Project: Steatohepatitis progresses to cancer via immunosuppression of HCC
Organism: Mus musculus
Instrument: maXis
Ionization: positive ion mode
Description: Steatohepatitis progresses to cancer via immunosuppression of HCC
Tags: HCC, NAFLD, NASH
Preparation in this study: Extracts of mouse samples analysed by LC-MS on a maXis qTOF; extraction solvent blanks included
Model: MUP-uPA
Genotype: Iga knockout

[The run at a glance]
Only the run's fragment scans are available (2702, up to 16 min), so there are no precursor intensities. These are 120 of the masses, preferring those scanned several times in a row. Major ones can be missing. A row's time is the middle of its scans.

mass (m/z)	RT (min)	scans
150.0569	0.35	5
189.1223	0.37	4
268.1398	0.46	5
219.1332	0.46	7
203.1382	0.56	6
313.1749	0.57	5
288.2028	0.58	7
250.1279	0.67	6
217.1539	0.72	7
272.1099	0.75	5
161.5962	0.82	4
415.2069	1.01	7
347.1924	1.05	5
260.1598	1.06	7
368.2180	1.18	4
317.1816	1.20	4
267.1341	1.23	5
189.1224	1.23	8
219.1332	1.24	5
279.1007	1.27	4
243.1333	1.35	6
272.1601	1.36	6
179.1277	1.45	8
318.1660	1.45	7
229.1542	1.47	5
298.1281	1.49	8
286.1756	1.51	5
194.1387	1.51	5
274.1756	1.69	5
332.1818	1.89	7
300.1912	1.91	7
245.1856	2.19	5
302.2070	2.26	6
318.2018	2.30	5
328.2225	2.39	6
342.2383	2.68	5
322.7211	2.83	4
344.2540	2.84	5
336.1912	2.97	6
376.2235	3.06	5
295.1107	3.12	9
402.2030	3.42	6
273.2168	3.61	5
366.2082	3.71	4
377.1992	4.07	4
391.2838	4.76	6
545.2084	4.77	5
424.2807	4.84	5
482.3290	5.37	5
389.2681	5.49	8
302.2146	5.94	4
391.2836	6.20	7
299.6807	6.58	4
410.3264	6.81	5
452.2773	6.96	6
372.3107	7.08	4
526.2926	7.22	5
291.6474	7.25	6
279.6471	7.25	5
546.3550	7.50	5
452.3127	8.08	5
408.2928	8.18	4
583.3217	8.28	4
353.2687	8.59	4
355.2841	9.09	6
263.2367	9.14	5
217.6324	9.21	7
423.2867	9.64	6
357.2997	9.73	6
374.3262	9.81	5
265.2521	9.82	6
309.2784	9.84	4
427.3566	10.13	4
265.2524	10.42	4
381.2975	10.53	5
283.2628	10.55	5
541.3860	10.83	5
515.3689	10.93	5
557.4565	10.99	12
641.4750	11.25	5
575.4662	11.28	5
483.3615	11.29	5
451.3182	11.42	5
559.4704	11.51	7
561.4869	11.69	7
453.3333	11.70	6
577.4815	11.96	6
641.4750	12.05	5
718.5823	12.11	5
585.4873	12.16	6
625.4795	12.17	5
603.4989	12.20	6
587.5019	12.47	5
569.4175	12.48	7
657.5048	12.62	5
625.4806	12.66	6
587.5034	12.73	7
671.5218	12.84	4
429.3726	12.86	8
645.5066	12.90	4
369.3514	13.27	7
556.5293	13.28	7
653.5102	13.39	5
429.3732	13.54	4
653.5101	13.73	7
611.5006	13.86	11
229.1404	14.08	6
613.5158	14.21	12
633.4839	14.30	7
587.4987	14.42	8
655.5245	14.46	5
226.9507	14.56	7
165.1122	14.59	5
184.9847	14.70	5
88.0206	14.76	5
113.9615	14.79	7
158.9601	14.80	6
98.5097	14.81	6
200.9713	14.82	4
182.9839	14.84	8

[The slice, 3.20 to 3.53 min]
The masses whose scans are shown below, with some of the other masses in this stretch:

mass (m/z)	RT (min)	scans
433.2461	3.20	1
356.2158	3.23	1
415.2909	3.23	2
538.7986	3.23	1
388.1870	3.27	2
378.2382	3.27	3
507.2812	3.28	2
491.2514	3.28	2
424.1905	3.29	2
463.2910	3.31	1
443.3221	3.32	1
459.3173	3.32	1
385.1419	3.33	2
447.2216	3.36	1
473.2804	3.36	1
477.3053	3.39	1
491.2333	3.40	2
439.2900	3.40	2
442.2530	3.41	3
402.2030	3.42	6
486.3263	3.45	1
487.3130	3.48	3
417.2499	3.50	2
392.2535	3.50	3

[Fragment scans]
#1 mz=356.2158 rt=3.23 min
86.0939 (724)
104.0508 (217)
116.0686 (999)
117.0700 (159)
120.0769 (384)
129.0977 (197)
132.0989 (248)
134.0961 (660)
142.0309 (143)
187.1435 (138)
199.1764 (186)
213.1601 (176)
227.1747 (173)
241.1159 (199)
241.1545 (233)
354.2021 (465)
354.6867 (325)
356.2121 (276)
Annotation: Best ion formula, uncertain: C17H30N3O5+. A better scan would help confirm this.

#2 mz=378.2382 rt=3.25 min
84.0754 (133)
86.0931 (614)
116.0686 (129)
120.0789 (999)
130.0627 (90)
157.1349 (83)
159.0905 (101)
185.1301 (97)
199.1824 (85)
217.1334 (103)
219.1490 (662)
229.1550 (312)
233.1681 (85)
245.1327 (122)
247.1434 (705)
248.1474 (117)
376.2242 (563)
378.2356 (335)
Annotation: Ion C20H32N3O4+, likely [M+H]+ of C20H31N3O4; structure open.

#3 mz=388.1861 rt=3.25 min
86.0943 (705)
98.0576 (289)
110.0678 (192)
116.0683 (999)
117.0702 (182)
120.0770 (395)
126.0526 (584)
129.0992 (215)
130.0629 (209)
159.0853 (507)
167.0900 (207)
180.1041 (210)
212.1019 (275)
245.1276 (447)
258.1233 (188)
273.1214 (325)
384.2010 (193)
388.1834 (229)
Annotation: Best ion formula, uncertain: C20H26N3O5+.

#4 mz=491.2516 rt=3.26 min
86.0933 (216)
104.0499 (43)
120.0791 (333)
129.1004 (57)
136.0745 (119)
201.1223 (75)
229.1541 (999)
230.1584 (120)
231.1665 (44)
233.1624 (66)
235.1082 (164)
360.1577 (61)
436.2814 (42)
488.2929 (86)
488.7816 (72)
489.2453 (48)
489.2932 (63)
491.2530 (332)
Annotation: Ion C24H35N4O7+, likely [M+H]+ of C24H34N4O7; structure open.
Ranked candidates for C24H34N4O7 [M+H]+: CCC(C)C(NC(=O)C1CCCN1C(=O)C(Cc1ccccc1)NC(=O)C(N)CC(=O)O)C(=O)O (in silico): 12%; CC(C)CC(NC(=O)C1CCCN1C(=O)C(Cc1ccccc1)NC(=O)C(N)CC(=O)O)C(=O)O (in silico): 3%; something else: 85%
Annotated peaks: 491.2530 precursor; 360.1577 C23H22NO3+; 229.1541 C11H21N2O3+; 201.1223 C9H17N2O3+; 136.0745 C8H10NO+; 104.0499 C7H6N+

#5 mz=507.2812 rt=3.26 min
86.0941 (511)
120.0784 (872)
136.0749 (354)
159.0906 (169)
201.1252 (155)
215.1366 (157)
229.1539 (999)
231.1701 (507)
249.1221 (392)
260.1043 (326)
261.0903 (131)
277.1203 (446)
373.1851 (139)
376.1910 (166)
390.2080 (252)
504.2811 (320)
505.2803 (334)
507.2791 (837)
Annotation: Best ion formula, uncertain: C25H39N4O7+.
Annotated peaks: 507.2791 precursor; 390.2080 C16H30N4O7+•; 373.1851 C19H25N4O4+; 277.1203 C19H17O2+; 261.0903 C18H13O2+; 249.1221 C13H17N2O3+; 231.1701 C11H23N2O3+; 229.1539 C11H21N2O3+; 201.1252 C12H15N3+•; 159.0906 C10H11N2+; 136.0749 C8H10NO+

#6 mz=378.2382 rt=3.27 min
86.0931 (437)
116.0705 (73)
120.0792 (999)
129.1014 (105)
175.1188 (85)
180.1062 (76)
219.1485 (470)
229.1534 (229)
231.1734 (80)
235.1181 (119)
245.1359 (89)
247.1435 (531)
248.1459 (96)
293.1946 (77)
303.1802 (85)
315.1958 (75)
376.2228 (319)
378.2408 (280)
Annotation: Ion C20H32N3O4+, likely [M+H]+ of C20H31N3O4; structure open.

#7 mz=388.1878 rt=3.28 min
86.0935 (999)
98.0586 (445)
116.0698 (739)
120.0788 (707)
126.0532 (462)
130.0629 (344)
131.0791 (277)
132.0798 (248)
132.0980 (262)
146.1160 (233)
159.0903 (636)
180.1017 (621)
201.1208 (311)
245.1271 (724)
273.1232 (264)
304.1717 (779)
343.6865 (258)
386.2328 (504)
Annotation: Best ion formula, uncertain: C20H26N3O5+. A better scan would help confirm this.

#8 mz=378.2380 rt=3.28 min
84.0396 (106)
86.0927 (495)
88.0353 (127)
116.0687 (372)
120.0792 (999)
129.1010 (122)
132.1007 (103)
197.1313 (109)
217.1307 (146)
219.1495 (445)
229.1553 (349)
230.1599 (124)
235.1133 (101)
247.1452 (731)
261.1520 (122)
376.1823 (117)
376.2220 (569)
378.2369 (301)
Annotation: Ion C20H32N3O4+, likely [M+H]+ of C20H31N3O4; structure open.

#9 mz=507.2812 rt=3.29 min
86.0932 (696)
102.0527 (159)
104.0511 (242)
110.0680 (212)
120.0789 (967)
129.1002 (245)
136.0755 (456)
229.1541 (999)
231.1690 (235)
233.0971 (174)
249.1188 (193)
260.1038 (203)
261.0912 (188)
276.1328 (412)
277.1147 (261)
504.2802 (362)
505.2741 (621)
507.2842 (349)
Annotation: Best ion formula, uncertain: C25H39N4O7+.

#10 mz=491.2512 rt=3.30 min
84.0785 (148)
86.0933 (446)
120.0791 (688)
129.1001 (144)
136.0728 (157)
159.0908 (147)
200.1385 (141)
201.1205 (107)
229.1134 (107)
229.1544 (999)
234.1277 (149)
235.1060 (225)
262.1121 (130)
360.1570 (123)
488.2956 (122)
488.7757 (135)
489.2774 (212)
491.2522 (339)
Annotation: Best ion formula, uncertain: C24H35N4O7+. A better scan would help confirm this.

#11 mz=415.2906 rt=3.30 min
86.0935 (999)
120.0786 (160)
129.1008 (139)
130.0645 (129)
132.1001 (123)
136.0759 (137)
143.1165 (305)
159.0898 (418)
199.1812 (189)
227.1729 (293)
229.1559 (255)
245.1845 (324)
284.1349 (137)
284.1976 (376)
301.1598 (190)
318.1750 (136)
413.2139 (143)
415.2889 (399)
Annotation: The ion is C20H39N4O5+. A better scan would help confirm this.

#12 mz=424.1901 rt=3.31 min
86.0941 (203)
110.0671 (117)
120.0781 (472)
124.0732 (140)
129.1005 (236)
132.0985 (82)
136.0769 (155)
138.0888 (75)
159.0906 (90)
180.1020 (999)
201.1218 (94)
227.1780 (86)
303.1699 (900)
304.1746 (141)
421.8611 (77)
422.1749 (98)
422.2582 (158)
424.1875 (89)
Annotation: By mass alone: 159.0906 C10H11N2+. Formula: undetermined. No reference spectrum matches.

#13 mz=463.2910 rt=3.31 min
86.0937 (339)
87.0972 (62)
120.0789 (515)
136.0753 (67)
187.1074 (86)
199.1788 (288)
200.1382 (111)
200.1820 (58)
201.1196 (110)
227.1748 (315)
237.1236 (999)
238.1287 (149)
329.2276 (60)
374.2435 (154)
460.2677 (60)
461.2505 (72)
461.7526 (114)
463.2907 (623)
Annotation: By mass alone: 136.0753 C8H10NO+. Formula: undetermined. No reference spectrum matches.

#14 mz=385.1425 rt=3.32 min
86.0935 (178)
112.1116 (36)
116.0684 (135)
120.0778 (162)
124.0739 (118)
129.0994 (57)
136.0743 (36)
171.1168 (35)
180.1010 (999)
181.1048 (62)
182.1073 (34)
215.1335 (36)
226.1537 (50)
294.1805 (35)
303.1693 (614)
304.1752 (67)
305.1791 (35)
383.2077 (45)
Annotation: Best ion formula, uncertain: C17H25N2O6S+. A better scan would help confirm this.
Annotated peaks: 303.1693 C17H23N2O3+ (loss of H2O3S); 180.1010 C10H14NO2+

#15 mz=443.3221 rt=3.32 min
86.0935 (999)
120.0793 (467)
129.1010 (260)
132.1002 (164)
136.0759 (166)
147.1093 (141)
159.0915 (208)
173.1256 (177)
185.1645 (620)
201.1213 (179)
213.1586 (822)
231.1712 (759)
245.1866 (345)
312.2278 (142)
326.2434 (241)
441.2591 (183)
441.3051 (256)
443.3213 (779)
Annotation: Ion C22H43N4O5+, likely [M+H]+ of C22H42N4O5; structure open.
Annotated peaks: 443.3213 precursor; 326.2434 C17H32N3O3+; 231.1712 C14H21N3+•; 213.1586 C11H21N2O2+; 185.1645 C10H21N2O+; 159.0915 C10H11N2+; 136.0759 C8H10NO+; 129.1010 C6H13N2O+; 120.0793 C8H10N+

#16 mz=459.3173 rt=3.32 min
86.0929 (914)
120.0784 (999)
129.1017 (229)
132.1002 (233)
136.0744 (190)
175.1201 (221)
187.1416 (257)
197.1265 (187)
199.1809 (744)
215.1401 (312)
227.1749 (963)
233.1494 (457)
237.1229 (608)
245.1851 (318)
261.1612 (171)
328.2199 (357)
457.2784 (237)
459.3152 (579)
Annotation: Best ion formula, uncertain: C22H43N4O6+.
Annotated peaks: 459.3152 precursor; 245.1851 C12H25N2O3+; 237.1229 C12H17N2O3+; 233.1494 C10H21N2O4+; 227.1749 C12H23N2O2+; 215.1401 C13H17N3+•; 136.0744 C8H10NO+; 129.1017 C6H13N2O+

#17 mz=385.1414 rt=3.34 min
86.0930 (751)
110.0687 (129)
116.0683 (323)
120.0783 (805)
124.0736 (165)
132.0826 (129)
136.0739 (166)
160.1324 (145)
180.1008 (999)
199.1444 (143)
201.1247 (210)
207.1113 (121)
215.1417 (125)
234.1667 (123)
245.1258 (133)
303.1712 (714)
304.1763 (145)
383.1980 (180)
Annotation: Best ion formula, uncertain: C17H25N2O6S+. A better scan would help confirm this.

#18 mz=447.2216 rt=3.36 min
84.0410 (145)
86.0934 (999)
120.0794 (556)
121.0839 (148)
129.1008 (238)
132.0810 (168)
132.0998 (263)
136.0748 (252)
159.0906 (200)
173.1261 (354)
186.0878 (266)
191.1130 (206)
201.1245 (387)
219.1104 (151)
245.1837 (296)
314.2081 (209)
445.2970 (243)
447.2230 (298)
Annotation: By mass alone: 159.0906 C10H11N2+. Often a marker: 159.0906 (tryptophan immonium); isomers are possible. Formula: undetermined. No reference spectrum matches.

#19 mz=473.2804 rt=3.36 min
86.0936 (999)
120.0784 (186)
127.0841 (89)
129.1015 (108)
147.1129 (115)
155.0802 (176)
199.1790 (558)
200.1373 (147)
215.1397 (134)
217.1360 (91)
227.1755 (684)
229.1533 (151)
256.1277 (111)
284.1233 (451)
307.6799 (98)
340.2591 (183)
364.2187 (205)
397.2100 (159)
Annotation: Best ion formula, uncertain: C22H41N4O5S+. A better scan would help confirm this.

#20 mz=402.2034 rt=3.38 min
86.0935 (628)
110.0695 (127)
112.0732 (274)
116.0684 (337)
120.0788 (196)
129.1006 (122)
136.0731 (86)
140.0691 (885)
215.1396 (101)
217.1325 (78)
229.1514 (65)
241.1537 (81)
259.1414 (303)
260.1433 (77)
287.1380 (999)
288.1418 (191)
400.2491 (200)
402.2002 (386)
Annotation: Ion C21H28N3O5+, likely [M+H]+ of C21H27N3O5; structure open. A better scan would help confirm this.
Annotated peaks: 402.2002 precursor; 287.1380 C16H19N2O3+; 241.1537 C12H21N2O3+; 217.1325 C13H17N2O+; 140.0691 C7H10NO2+

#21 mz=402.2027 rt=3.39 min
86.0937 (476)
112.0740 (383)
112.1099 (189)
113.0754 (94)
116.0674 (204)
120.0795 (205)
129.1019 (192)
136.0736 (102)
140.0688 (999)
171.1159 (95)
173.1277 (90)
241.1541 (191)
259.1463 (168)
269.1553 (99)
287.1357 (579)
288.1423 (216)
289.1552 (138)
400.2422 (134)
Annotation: Best ion formula, uncertain: C21H28N3O5+. A better scan would help confirm this. Some main peaks are unassigned, so the spectrum may be mixed.

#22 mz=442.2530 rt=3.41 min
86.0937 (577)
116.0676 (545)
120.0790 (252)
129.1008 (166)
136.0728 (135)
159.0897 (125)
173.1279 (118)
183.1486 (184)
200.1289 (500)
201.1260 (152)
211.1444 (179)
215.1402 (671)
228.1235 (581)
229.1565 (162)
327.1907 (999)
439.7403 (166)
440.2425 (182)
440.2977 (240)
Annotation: By mass alone: 173.1279 C8H17N2O2+. Formula: undetermined. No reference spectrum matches.

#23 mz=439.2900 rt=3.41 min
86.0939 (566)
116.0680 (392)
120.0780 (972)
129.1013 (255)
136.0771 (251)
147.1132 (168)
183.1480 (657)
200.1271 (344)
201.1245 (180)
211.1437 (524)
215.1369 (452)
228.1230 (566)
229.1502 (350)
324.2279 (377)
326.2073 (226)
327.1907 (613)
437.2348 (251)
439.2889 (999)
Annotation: Ion C22H39N4O5+, likely [M+H]+ of C22H38N4O5; structure open. Class: Polypeptides. A better scan would help confirm this.
Annotated peaks: 439.2889 precursor; 327.1907 C16H27N2O5+; 228.1230 C11H18NO4+; 211.1437 C11H19N2O2+; 201.1245 C12H15N3+•; 200.1271 C10H18NO3+; 183.1480 C10H19N2O+; 129.1013 C6H13N2O+

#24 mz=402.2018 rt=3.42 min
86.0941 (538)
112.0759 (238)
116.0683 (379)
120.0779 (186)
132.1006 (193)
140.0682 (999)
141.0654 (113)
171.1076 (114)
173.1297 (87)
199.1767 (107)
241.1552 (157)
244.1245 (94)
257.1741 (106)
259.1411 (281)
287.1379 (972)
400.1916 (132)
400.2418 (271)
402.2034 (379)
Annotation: Best ion formula, uncertain: C21H28N3O5+.

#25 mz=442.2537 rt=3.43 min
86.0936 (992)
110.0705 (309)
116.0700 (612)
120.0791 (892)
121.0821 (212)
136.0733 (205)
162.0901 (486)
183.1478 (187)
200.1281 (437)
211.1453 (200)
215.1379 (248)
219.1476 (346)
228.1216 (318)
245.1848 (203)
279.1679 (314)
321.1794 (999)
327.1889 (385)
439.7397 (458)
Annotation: [M+H]+ of C21H35N3O7; a weak lead is COC(=O)CCC(=O)NC(CC(C)C)C(=O)NC(C(=O)N1CCCC1C(=O)O)C(C)C or something close to it. Class: Carboxylic acids and derivatives. A better scan would help confirm this.
Ranked candidates for C21H35N3O7 [M+H]+: COC(=O)CCC(=O)NC(CC(C)C)C(=O)NC(C(=O)N1CCCC1C(=O)O)C(C)C: 9%; CC(C)CC(NC(=O)CCCC(=O)O)C(=O)NC(C(=O)N1CCCC1C(=O)O)C(C)C (in silico): 3%; something else: 88%
Annotated peaks: 327.1889 C16H27N2O5+; 321.1794 C17H25N2O4+; 279.1679 C15H23N2O3+; 245.1848 C12H25N2O3+; 228.1216 C11H18NO4+; 219.1476 C13H19N2O+; 215.1379 C10H19N2O3+; 200.1281 C10H18NO3+; 183.1478 C10H19N2O+; 162.0901 C10H12NO+; 116.0700 C5H10NO2+; 110.0705 C5H8N3+

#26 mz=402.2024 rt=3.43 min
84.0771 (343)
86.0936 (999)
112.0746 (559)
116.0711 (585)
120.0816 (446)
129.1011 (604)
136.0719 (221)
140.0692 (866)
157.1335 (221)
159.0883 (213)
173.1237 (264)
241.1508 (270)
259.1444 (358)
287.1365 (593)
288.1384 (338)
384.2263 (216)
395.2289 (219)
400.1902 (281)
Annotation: Best ion formula, uncertain: C21H28N3O5+. A better scan would help confirm this.

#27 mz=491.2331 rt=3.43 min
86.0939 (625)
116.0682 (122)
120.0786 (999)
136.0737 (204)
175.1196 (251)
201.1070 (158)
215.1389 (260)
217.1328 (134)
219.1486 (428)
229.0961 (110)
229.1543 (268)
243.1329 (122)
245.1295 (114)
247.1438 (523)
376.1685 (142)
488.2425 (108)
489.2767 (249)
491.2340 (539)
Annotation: Formula: undetermined. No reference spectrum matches.

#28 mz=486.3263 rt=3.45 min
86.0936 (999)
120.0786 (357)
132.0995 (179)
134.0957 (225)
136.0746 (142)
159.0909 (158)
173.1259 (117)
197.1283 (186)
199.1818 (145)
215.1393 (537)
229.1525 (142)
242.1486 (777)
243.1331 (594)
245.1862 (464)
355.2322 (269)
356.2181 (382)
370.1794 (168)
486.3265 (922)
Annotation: Best ion formula, uncertain: C23H44N5O6+.
Annotated peaks: 486.3265 precursor; 355.2322 C17H31N4O4+; 243.1331 C11H19N2O4+; 242.1486 C11H20N3O3+; 197.1283 C10H17N2O2+; 159.0909 C10H11N2+; 136.0746 C8H10NO+; 134.0957 C9H12N+

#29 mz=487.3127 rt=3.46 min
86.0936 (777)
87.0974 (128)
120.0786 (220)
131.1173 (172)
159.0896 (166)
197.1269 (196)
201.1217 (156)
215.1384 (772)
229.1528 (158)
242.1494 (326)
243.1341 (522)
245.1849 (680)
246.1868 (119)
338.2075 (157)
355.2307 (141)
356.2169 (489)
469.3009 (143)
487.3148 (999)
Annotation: Losses from the precursor: H2O to 469.3009. By mass alone: 131.1173 C6H15N2O+. Formula: undetermined. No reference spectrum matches.

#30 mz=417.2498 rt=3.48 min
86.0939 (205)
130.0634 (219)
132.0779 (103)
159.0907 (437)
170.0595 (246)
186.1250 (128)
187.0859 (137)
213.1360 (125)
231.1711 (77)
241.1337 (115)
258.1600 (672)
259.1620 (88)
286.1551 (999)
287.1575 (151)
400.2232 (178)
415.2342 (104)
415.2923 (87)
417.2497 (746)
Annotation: Ion C22H33N4O4+, likely [M+H]+ of C22H32N4O4; structure open.
Ranked candidates for C22H32N4O4 [M+H]+: CC(C)CC(NC(=O)C(NC(=O)C(N)Cc1c[nH]c2ccccc12)C(C)C)C(=O)O: 14%; CCC(C)C(NC(=O)C(NC(=O)C(N)Cc1c[nH]c2ccccc12)C(C)C)C(=O)O: 10%; something else: 76%
Annotated peaks: 417.2497 precursor; 286.1551 C18H22O3+•; 187.0859 C11H11N2O+; 170.0595 C11H8NO+; 159.0907 C10H11N2+

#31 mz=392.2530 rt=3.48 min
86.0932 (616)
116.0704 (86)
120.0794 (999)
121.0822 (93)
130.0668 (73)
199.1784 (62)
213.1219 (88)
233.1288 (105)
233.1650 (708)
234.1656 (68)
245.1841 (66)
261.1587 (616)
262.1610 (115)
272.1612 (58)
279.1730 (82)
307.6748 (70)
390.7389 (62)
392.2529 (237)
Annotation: Ion C21H34N3O4+, likely [M+H]+ of C21H33N3O4; structure open. A better scan would help confirm this.
Ranked candidates for C21H33N3O4 [M+H]+: Phe-Leu-Leu, CC(C)CC(NC(=O)C(CC(C)C)NC(=O)C(N)Cc1ccccc1)C(=O)O: 7%; Phe-Ile-Leu, CCC(C)C(NC(=O)C(N)Cc1ccccc1)C(=O)NC(CC(C)C)C(=O)O: 4%; Phe-Leu-Ile, CCC(C)C(NC(=O)C(CC(C)C)NC(=O)C(N)Cc1ccccc1)C(=O)O: 4%; Leu-Phe-Leu, CC(C)CC(N)C(=O)NC(Cc1ccccc1)C(=O)NC(CC(C)C)C(=O)O: 3%; something else: 82%
Annotated peaks: 392.2529 precursor; 279.1730 C20H23O+; 261.1587 C15H21N2O2+; 245.1841 C12H25N2O3+; 213.1219 C10H17N2O3+; 120.0794 C8H10N+; 116.0704 C5H10NO2+

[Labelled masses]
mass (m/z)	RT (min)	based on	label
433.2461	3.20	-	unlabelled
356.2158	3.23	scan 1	tentatively C17H30N3O5+
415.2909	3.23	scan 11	probably C20H39N4O5+
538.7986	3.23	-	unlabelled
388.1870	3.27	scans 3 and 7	tentatively C20H26N3O5+
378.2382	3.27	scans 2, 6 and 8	probably C20H31N3O4 [M+H]+
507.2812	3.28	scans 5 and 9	tentatively C25H39N4O7+
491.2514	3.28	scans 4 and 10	probably C24H34N4O7 [M+H]+
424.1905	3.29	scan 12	unlabelled
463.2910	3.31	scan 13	unlabelled
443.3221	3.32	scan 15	probably C22H42N4O5 [M+H]+
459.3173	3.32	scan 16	tentatively C22H43N4O6+
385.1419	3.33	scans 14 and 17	tentatively C17H25N2O6S+
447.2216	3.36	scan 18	unlabelled
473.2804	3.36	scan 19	tentatively C22H41N4O5S+
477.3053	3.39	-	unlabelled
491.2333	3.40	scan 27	unlabelled
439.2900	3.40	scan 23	probably C22H38N4O5 [M+H]+
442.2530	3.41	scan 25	tentatively COC(=O)CCC(=O)NC(CC(C)C)C(=O)NC(C(=O)N1CCCC1C(=O)O)C(C)C or an isomer, C21H35N3O7 [M+H]+
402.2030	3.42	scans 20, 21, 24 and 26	probably C21H27N3O5 [M+H]+
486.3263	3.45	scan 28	tentatively C23H44N5O6+
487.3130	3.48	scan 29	unlabelled
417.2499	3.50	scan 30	probably C22H32N4O4 [M+H]+
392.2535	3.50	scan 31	probably C21H33N3O4 [M+H]+